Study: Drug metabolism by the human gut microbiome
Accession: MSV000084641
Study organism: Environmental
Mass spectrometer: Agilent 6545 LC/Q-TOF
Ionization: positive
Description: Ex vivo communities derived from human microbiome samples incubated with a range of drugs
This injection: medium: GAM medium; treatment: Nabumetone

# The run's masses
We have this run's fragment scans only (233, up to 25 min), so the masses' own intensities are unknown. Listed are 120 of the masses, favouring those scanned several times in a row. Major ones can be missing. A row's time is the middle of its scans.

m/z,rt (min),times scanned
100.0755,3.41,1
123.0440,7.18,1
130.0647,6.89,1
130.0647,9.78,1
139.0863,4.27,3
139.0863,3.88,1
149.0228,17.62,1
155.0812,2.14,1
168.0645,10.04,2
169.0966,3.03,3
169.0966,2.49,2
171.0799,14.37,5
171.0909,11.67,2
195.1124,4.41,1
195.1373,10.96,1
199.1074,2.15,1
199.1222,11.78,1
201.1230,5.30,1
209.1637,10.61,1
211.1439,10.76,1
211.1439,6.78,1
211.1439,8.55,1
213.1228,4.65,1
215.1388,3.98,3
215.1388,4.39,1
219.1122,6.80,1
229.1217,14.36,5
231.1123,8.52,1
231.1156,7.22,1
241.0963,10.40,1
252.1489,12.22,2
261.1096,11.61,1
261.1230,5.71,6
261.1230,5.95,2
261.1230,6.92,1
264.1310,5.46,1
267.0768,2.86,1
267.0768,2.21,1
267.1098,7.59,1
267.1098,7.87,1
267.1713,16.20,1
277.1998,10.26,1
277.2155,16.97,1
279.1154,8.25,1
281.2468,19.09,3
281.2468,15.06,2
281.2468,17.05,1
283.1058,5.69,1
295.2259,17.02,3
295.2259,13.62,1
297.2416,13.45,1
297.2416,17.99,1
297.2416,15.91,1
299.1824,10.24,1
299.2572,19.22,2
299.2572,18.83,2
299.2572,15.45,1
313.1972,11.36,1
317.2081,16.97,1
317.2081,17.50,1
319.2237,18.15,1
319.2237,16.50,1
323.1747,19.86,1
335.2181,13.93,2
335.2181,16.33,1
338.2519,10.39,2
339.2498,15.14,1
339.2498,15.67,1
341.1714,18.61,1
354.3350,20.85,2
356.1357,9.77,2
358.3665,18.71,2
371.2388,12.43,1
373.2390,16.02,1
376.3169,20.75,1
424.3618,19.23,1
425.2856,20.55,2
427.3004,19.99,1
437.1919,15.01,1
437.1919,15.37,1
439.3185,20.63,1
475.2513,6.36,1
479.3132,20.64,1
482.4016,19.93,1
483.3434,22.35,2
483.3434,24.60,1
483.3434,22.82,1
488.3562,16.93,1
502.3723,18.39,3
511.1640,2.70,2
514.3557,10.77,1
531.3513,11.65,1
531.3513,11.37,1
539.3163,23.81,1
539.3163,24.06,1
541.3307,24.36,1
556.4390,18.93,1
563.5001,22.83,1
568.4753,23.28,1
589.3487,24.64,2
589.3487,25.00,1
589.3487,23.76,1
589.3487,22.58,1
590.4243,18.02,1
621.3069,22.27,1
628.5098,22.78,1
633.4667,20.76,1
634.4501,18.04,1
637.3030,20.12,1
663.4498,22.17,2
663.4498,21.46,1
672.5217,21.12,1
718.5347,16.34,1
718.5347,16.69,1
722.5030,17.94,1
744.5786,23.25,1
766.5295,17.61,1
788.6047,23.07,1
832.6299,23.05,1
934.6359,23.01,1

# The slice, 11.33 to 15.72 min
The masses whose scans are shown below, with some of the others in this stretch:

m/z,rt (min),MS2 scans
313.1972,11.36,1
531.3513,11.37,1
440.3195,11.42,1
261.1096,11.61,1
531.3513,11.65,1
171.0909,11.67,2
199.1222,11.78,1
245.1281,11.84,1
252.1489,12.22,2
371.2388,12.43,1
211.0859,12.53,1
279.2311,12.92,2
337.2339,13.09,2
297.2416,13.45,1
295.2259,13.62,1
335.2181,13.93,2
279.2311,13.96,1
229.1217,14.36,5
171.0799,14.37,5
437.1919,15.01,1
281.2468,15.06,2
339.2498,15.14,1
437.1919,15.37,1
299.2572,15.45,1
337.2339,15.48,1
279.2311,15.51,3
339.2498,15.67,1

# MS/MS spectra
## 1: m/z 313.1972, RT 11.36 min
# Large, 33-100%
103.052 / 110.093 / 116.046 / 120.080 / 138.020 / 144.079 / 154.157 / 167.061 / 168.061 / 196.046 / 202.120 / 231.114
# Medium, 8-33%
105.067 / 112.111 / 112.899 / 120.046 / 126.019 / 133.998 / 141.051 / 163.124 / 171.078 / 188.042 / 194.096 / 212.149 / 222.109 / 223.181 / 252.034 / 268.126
Low-mass fragments fit 120.080 C8H10N+, 112.111 C7H14N+. Commonly read as 120.080 (phenylalanine immonium), though other structures fit.

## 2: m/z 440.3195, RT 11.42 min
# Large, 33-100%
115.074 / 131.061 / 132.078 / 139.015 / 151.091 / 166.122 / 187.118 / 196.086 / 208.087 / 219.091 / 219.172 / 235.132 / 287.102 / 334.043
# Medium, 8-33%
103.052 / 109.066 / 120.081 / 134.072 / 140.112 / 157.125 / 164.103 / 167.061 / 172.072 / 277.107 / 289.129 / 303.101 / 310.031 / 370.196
Low-mass fragments fit 120.081 C8H10N+. Commonly read as 120.081 (phenylalanine immonium), though other structures fit.

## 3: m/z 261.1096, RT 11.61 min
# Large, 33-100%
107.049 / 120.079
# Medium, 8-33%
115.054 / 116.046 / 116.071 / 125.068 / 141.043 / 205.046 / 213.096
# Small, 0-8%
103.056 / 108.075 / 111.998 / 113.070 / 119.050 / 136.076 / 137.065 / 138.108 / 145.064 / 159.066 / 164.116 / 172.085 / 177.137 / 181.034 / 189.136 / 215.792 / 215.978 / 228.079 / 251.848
Low-mass fragments fit 116.071 C5H10NO2+.

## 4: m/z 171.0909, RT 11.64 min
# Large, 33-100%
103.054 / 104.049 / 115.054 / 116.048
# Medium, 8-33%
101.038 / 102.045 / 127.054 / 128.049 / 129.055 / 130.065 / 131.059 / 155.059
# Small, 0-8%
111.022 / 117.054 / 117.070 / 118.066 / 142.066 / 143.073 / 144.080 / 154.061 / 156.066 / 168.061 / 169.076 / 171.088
Best ion formula, uncertain: C11H11N2+. (p = 0.51).
Fragment ions: 155.059 C10H7N2+ loss of CH4; 131.059 C8H7N2+ loss of C3H4; 130.065 C9H8N+ loss of C2H3N; 128.049 C9H6N+ loss of C2H5N; 127.054 C10H7+ loss of CH4N2; 117.070 C9H9+ loss of C2H2N2; 116.048 C8H6N+ loss of C3H5N; 115.054 C9H7+ loss of C2H4N2; 104.049 C7H6N+ loss of C4H5N; 103.054 C8H7+ loss of C3H4N2; 101.038 C8H5+ loss of C3H6N2

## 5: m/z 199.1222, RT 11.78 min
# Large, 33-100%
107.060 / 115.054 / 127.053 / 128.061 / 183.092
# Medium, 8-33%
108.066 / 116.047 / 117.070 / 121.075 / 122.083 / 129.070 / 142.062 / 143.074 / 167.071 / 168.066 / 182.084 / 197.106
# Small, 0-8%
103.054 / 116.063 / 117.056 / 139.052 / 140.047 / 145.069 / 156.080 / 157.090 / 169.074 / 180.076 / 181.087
C13H15N2+; most likely C13H14N2 as [M+H]+. No structure assigned. (p = 0.95).
Fragment ions: 183.092 C12H11N2+ loss of CH4; 156.080 C11H10N+ loss of C2H5N; 129.070 C10H9+ loss of C3H6N2; 127.053 C10H7+ loss of C3H8N2; 121.075 C7H9N2+ loss of C6H6; 117.070 C9H9+ loss of C4H6N2; 115.054 C9H7+ loss of C4H8N2; 107.060 C6H7N2+ loss of C7H8; 103.054 C8H7+ loss of C5H8N2

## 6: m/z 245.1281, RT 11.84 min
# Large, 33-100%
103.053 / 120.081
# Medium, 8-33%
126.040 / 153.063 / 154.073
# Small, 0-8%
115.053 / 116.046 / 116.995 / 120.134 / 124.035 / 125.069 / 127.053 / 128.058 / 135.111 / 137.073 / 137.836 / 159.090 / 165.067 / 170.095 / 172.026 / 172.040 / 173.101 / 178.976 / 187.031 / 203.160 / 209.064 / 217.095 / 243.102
[M+H]+ of C14H16N2O2; a weak lead is cyclo(L-Phe-D-Pro), O=C1NC(Cc2ccccc2)C(=O)N2CCCC12 or something close to it. (p = 0.55).
Fragment ions: 217.095 C12H13N2O2+ loss of C2H4; 170.095 C12H12N+ loss of C2H5NO2; 159.090 C10H11N2+ loss of C4H6O2; 127.053 C10H7+; 120.081 C8H10N+; 103.053 C8H7+
Structure candidates for C14H16N2O2 [M+H]+, most likely first: cyclo(L-Phe-D-Pro), O=C1NC(Cc2ccccc2)C(=O)N2CCCC12 (43%); other (57%)

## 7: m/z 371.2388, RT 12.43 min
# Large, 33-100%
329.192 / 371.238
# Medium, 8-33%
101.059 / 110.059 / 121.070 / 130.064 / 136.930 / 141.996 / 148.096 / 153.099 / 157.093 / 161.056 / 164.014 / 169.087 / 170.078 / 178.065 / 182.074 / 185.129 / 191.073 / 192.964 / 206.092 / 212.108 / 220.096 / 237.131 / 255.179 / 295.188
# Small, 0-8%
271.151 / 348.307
Losses from the precursor: C3H6 to 329.192. Low-mass fragments fit 148.096 C6H14NO3+.

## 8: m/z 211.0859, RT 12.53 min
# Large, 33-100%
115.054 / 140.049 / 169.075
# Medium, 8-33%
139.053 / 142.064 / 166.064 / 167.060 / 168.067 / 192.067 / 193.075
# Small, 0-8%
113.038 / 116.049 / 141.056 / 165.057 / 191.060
C13H11N2O+; most likely C13H10N2O as [M+H]+. No structure assigned. (p = 0.89).
Fragment ions: 193.075 C13H9N2+ loss of H2O; 169.075 C11H9N2+ loss of C2H2O; 167.060 C11H7N2+ loss of C2H4O; 166.064 C12H8N+ loss of CH3NO; 142.064 C10H8N+ loss of C3H3NO; 140.049 C10H6N+ loss of C3H5NO; 139.053 C11H7+ loss of C2H4N2O; 115.054 C9H7+ loss of C4H4N2O

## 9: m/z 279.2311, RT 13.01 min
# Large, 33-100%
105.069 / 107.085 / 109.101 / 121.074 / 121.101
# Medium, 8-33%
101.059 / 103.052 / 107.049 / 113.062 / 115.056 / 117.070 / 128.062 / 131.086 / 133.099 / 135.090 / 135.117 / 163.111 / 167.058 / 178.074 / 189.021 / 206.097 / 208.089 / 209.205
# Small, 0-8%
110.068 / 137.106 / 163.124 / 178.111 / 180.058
Best ion formula, uncertain: C18H31O2+. (p = 0.86).
Fragment ions: 163.111 C11H15O+; 135.117 C10H15+; 131.086 C10H11+; 121.101 C9H13+; 117.070 C9H9+; 109.101 C8H13+; 107.085 C8H11+; 107.049 C7H7O+; 105.069 C8H9+; 101.059 C5H9O2+

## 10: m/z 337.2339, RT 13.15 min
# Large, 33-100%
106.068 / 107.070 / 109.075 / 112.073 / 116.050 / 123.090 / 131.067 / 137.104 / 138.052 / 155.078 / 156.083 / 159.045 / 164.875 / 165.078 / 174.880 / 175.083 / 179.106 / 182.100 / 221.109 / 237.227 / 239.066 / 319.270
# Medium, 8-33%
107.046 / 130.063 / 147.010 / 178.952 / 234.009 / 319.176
Low-mass fragments fit 116.050 C8H6N+, 107.070 C4H11O3+.

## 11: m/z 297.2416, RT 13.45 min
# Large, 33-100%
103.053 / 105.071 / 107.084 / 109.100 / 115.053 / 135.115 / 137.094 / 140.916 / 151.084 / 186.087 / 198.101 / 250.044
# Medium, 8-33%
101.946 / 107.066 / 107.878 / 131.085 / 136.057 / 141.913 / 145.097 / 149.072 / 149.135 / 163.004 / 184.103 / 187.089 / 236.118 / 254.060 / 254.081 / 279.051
Best ion formula, uncertain: C18H33O3+. Some main peaks are unassigned, so the spectrum may be mixed.

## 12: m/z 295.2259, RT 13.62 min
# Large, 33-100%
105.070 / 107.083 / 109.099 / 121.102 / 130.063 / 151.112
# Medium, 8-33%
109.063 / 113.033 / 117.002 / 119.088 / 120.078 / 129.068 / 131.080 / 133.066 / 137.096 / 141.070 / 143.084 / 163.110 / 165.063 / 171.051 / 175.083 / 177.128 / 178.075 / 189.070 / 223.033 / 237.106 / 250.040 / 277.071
Best ion formula, uncertain: C18H31O3+.

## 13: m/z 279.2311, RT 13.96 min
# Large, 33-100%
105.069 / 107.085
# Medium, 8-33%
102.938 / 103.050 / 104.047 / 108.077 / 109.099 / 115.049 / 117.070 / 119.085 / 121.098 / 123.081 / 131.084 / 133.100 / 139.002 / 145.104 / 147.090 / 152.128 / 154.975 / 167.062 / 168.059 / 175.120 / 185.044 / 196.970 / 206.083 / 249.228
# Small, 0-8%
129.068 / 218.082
Best ion formula, uncertain: C18H31O2+. (p = 0.86).
Fragment ions: 133.100 C10H13+; 131.084 C10H11+; 129.068 C10H9+; 123.081 C8H11O+; 119.085 C9H11+; 117.070 C9H9+; 107.085 C8H11+; 105.069 C8H9+

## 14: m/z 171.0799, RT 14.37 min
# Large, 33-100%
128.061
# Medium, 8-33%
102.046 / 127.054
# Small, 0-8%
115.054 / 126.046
Ion formula C12H11O+; adduct and structure open. May be an in-source fragment. (p = 1.00).
Fragment ions: 127.054 C10H7+ loss of C2H4O

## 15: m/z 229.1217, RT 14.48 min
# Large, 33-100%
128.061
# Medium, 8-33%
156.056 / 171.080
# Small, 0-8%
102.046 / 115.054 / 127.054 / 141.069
Ion formula C15H17O2+; adduct and structure open. (p = 1.00). Class: Naphthalenes.
Fragment ions: 171.080 C12H11O+ loss of C3H6O; 141.069 C11H9+ loss of C4H8O2; 115.054 C9H7+

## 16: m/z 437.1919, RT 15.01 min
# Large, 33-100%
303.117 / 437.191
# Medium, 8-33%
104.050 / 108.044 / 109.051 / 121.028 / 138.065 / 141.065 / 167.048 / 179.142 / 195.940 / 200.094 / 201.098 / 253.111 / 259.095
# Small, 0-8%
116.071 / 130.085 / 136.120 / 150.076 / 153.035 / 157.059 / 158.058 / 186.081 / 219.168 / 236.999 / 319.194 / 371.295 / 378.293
Best ion formula, uncertain: C24H30NaO6+. This scan alone may not settle the call.

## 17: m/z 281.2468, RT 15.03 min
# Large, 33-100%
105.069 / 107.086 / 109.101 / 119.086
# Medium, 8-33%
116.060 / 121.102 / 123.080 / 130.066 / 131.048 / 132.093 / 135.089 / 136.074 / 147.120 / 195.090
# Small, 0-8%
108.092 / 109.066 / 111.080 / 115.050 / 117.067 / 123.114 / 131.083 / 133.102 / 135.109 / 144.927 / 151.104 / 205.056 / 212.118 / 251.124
C18H33O2+; most likely C18H32O2 as [M+H]+. No structure assigned. (p = 0.71).
Fragment ions: 123.080 C8H11O+; 121.102 C9H13+; 119.086 C9H11+; 111.080 C7H11O+; 109.101 C8H13+; 109.066 C7H9O+; 107.086 C8H11+; 105.069 C8H9+

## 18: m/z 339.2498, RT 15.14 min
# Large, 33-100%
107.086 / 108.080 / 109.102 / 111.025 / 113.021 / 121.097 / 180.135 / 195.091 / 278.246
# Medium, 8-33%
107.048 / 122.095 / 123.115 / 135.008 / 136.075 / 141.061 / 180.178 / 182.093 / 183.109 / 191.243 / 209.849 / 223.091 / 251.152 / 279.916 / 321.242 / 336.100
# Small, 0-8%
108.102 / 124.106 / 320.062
Low-mass fragments fit 109.102 C8H13+, 107.086 C8H11+.

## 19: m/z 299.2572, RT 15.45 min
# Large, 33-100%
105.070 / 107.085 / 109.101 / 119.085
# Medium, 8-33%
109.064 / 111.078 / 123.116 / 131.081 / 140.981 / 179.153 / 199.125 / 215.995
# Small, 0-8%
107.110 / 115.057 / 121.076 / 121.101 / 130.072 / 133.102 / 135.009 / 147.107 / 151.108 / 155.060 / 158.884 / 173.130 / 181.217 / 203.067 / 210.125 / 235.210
C18H35O3+; most likely C18H34O3 as [M+H]+. No structure assigned. (p = 0.82).
Fragment ions: 123.116 C9H15+; 121.101 C9H13+; 119.085 C9H11+; 109.101 C8H13+; 109.064 C7H9O+; 107.085 C8H11+; 105.070 C8H9+

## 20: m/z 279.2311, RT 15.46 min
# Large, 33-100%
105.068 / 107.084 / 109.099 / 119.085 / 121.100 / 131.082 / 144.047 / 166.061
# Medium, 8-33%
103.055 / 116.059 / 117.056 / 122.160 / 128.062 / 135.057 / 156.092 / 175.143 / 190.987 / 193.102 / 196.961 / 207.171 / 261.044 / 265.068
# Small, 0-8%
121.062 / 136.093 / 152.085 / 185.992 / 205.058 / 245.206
C18H31O2+; most likely C18H30O2 as [M+H]+. No structure assigned. Some main peaks are unassigned, so the spectrum may be mixed.

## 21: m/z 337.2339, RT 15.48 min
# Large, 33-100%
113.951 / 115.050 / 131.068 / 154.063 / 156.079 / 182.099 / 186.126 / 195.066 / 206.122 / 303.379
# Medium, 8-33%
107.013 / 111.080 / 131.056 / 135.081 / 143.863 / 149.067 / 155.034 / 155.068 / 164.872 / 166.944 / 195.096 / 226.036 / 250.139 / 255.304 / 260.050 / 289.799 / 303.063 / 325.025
Best ion formula, uncertain: C18H34NaO4+. This ion alone may not settle the call. Some main peaks are unassigned, so the spectrum may be mixed.

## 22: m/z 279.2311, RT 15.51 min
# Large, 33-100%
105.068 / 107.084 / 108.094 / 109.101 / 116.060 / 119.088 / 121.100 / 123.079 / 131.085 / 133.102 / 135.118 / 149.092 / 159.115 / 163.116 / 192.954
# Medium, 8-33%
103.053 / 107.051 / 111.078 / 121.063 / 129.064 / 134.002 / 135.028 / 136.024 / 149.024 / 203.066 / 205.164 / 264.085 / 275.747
Best ion formula, uncertain: C18H31O2+. (p = 0.86).
Fragment ions: 133.102 C10H13+; 131.085 C10H11+; 123.079 C8H11O+; 121.100 C9H13+; 121.063 C8H9O+; 109.101 C8H13+; 107.084 C8H11+; 105.068 C8H9+; 103.053 C8H7+

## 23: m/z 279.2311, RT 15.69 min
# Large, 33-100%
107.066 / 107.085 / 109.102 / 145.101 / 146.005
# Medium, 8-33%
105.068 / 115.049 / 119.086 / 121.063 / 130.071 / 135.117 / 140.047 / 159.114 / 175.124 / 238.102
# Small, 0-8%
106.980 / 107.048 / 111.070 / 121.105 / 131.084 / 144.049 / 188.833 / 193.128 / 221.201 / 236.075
Best ion formula, uncertain: C18H31O2+. (p = 0.86).
Fragment ions: 145.101 C11H13+; 135.117 C10H15+; 131.084 C10H11+; 119.086 C9H11+; 109.102 C8H13+; 107.085 C8H11+; 107.048 C7H7O+

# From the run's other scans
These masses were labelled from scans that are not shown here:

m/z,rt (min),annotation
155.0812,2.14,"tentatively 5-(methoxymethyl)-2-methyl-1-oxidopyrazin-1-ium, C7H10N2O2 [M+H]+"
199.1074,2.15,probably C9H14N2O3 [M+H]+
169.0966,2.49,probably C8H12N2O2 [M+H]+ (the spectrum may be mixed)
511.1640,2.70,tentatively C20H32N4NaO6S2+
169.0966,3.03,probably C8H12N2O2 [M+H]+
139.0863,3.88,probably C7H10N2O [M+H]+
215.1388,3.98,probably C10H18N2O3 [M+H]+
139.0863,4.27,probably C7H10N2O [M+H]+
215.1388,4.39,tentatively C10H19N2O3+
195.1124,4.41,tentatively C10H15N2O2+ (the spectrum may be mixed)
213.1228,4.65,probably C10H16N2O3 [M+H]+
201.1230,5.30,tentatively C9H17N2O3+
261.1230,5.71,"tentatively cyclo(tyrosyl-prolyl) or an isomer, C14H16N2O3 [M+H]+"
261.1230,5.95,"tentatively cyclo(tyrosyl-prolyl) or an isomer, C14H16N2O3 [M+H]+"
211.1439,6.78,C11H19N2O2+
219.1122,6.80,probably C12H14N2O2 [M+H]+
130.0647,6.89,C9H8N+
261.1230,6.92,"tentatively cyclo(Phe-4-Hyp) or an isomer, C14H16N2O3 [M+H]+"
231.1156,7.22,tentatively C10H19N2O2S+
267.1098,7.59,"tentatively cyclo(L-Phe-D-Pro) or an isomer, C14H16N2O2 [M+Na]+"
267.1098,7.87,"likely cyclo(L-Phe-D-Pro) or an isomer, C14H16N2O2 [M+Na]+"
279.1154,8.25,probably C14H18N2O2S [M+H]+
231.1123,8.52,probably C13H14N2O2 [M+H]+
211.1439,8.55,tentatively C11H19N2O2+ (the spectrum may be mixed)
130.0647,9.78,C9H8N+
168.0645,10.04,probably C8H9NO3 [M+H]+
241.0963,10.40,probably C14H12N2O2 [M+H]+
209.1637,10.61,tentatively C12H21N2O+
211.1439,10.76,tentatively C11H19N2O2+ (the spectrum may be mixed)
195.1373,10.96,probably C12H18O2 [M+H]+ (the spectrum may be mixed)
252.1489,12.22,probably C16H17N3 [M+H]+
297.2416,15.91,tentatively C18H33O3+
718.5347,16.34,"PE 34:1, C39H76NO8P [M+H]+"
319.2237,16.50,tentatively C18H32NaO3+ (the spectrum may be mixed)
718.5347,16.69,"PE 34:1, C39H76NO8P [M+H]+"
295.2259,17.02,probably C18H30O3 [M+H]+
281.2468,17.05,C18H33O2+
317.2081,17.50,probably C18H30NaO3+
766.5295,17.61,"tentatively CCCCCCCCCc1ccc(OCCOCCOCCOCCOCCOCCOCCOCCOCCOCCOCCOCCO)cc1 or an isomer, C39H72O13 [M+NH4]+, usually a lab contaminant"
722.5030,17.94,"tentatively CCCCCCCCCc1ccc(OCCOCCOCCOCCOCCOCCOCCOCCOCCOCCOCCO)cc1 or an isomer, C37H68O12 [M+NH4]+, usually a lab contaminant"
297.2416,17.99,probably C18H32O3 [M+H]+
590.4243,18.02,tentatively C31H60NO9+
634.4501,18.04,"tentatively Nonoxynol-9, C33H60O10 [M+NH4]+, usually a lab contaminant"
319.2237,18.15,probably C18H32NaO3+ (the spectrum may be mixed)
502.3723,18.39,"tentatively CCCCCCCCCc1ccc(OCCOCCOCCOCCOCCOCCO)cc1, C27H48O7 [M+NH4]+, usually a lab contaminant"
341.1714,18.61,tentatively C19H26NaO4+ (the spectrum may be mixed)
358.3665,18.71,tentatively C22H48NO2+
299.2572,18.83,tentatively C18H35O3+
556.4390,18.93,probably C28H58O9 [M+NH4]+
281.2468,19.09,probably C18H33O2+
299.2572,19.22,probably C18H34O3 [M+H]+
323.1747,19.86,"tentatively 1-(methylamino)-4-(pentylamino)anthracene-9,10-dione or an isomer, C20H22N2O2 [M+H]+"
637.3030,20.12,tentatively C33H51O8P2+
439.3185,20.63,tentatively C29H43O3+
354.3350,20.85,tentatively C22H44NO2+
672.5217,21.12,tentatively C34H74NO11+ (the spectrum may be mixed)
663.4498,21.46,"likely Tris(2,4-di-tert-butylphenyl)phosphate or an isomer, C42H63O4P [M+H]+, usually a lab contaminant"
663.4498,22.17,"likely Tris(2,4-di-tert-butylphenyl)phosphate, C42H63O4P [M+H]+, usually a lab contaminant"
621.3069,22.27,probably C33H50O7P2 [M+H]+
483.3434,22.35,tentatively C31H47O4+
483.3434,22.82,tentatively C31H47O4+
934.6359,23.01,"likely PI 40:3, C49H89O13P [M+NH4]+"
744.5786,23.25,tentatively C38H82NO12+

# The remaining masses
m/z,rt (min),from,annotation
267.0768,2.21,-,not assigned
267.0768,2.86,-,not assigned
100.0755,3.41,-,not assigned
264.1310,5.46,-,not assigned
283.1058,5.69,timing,probably [M+Na]+ of the molecule that gives 261.1230 (tentatively cyclo(tyrosyl-prolyl) or an isomer)
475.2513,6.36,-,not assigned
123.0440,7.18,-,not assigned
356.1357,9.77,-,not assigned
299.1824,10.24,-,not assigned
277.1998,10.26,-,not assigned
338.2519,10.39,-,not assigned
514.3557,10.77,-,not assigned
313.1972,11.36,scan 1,not assigned
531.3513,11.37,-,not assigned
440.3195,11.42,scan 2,not assigned
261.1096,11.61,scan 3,not assigned
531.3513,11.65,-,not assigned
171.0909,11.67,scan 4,tentatively C11H11N2+
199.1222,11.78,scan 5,probably C13H14N2 [M+H]+
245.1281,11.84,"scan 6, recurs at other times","tentatively cyclo(L-Phe-D-Pro) or an isomer, C14H16N2O2 [M+H]+ (perhaps background, or a peak's tail)"
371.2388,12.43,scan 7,not assigned
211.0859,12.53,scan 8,probably C13H10N2O [M+H]+
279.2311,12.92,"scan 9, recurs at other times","tentatively C18H31O2+ (perhaps background, or a peak's tail)"
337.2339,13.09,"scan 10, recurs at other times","not assigned (perhaps background, or a peak's tail)"
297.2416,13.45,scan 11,tentatively C18H33O3+ (the spectrum may be mixed)
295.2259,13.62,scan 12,tentatively C18H31O3+
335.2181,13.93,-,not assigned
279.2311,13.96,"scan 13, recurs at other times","tentatively C18H31O2+ (perhaps background, or a peak's tail)"
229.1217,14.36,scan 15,C15H17O2+
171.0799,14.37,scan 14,C12H11O+
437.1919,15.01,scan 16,tentatively C24H30NaO6+
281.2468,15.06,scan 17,probably C18H32O2 [M+H]+
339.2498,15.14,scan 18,not assigned
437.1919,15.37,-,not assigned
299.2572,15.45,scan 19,probably C18H34O3 [M+H]+
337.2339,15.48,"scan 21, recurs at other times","tentatively C18H34NaO4+ (the spectrum may be mixed) (perhaps background, or a peak's tail)"
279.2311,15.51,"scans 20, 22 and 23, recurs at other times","probably C18H30O2 [M+H]+ (the spectrum may be mixed) (perhaps background, or a peak's tail)"
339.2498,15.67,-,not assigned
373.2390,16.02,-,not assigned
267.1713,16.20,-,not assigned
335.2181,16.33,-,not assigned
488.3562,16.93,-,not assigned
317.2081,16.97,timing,probably [M+Na]+ of the molecule that gives 295.2259 (C18H30O3)
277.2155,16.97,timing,probably [M+H-H2O]+ of the molecule that gives 295.2259 (C18H30O3)
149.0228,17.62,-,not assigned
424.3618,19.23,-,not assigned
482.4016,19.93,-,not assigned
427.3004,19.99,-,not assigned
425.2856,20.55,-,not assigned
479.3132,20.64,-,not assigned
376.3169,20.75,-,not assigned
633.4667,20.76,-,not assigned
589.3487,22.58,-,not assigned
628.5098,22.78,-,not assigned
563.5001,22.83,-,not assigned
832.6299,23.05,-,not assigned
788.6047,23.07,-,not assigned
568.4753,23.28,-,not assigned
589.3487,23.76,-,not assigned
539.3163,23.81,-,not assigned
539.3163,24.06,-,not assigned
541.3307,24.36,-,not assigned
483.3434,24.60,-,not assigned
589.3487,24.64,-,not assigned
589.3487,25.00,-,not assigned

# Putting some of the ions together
- At 5.71 min, 2 masses probably come from one molecule, tentatively cyclo(tyrosyl-prolyl) or an isomer (C14H16N2O3): 261.1230 [M+H]+ and 283.1058 [M+Na]+.
- At 17.02 min, 3 masses probably come from one molecule, C18H30O3: 295.2259 [M+H]+, 317.2081 [M+Na]+ and 277.2155 [M+H-H2O]+.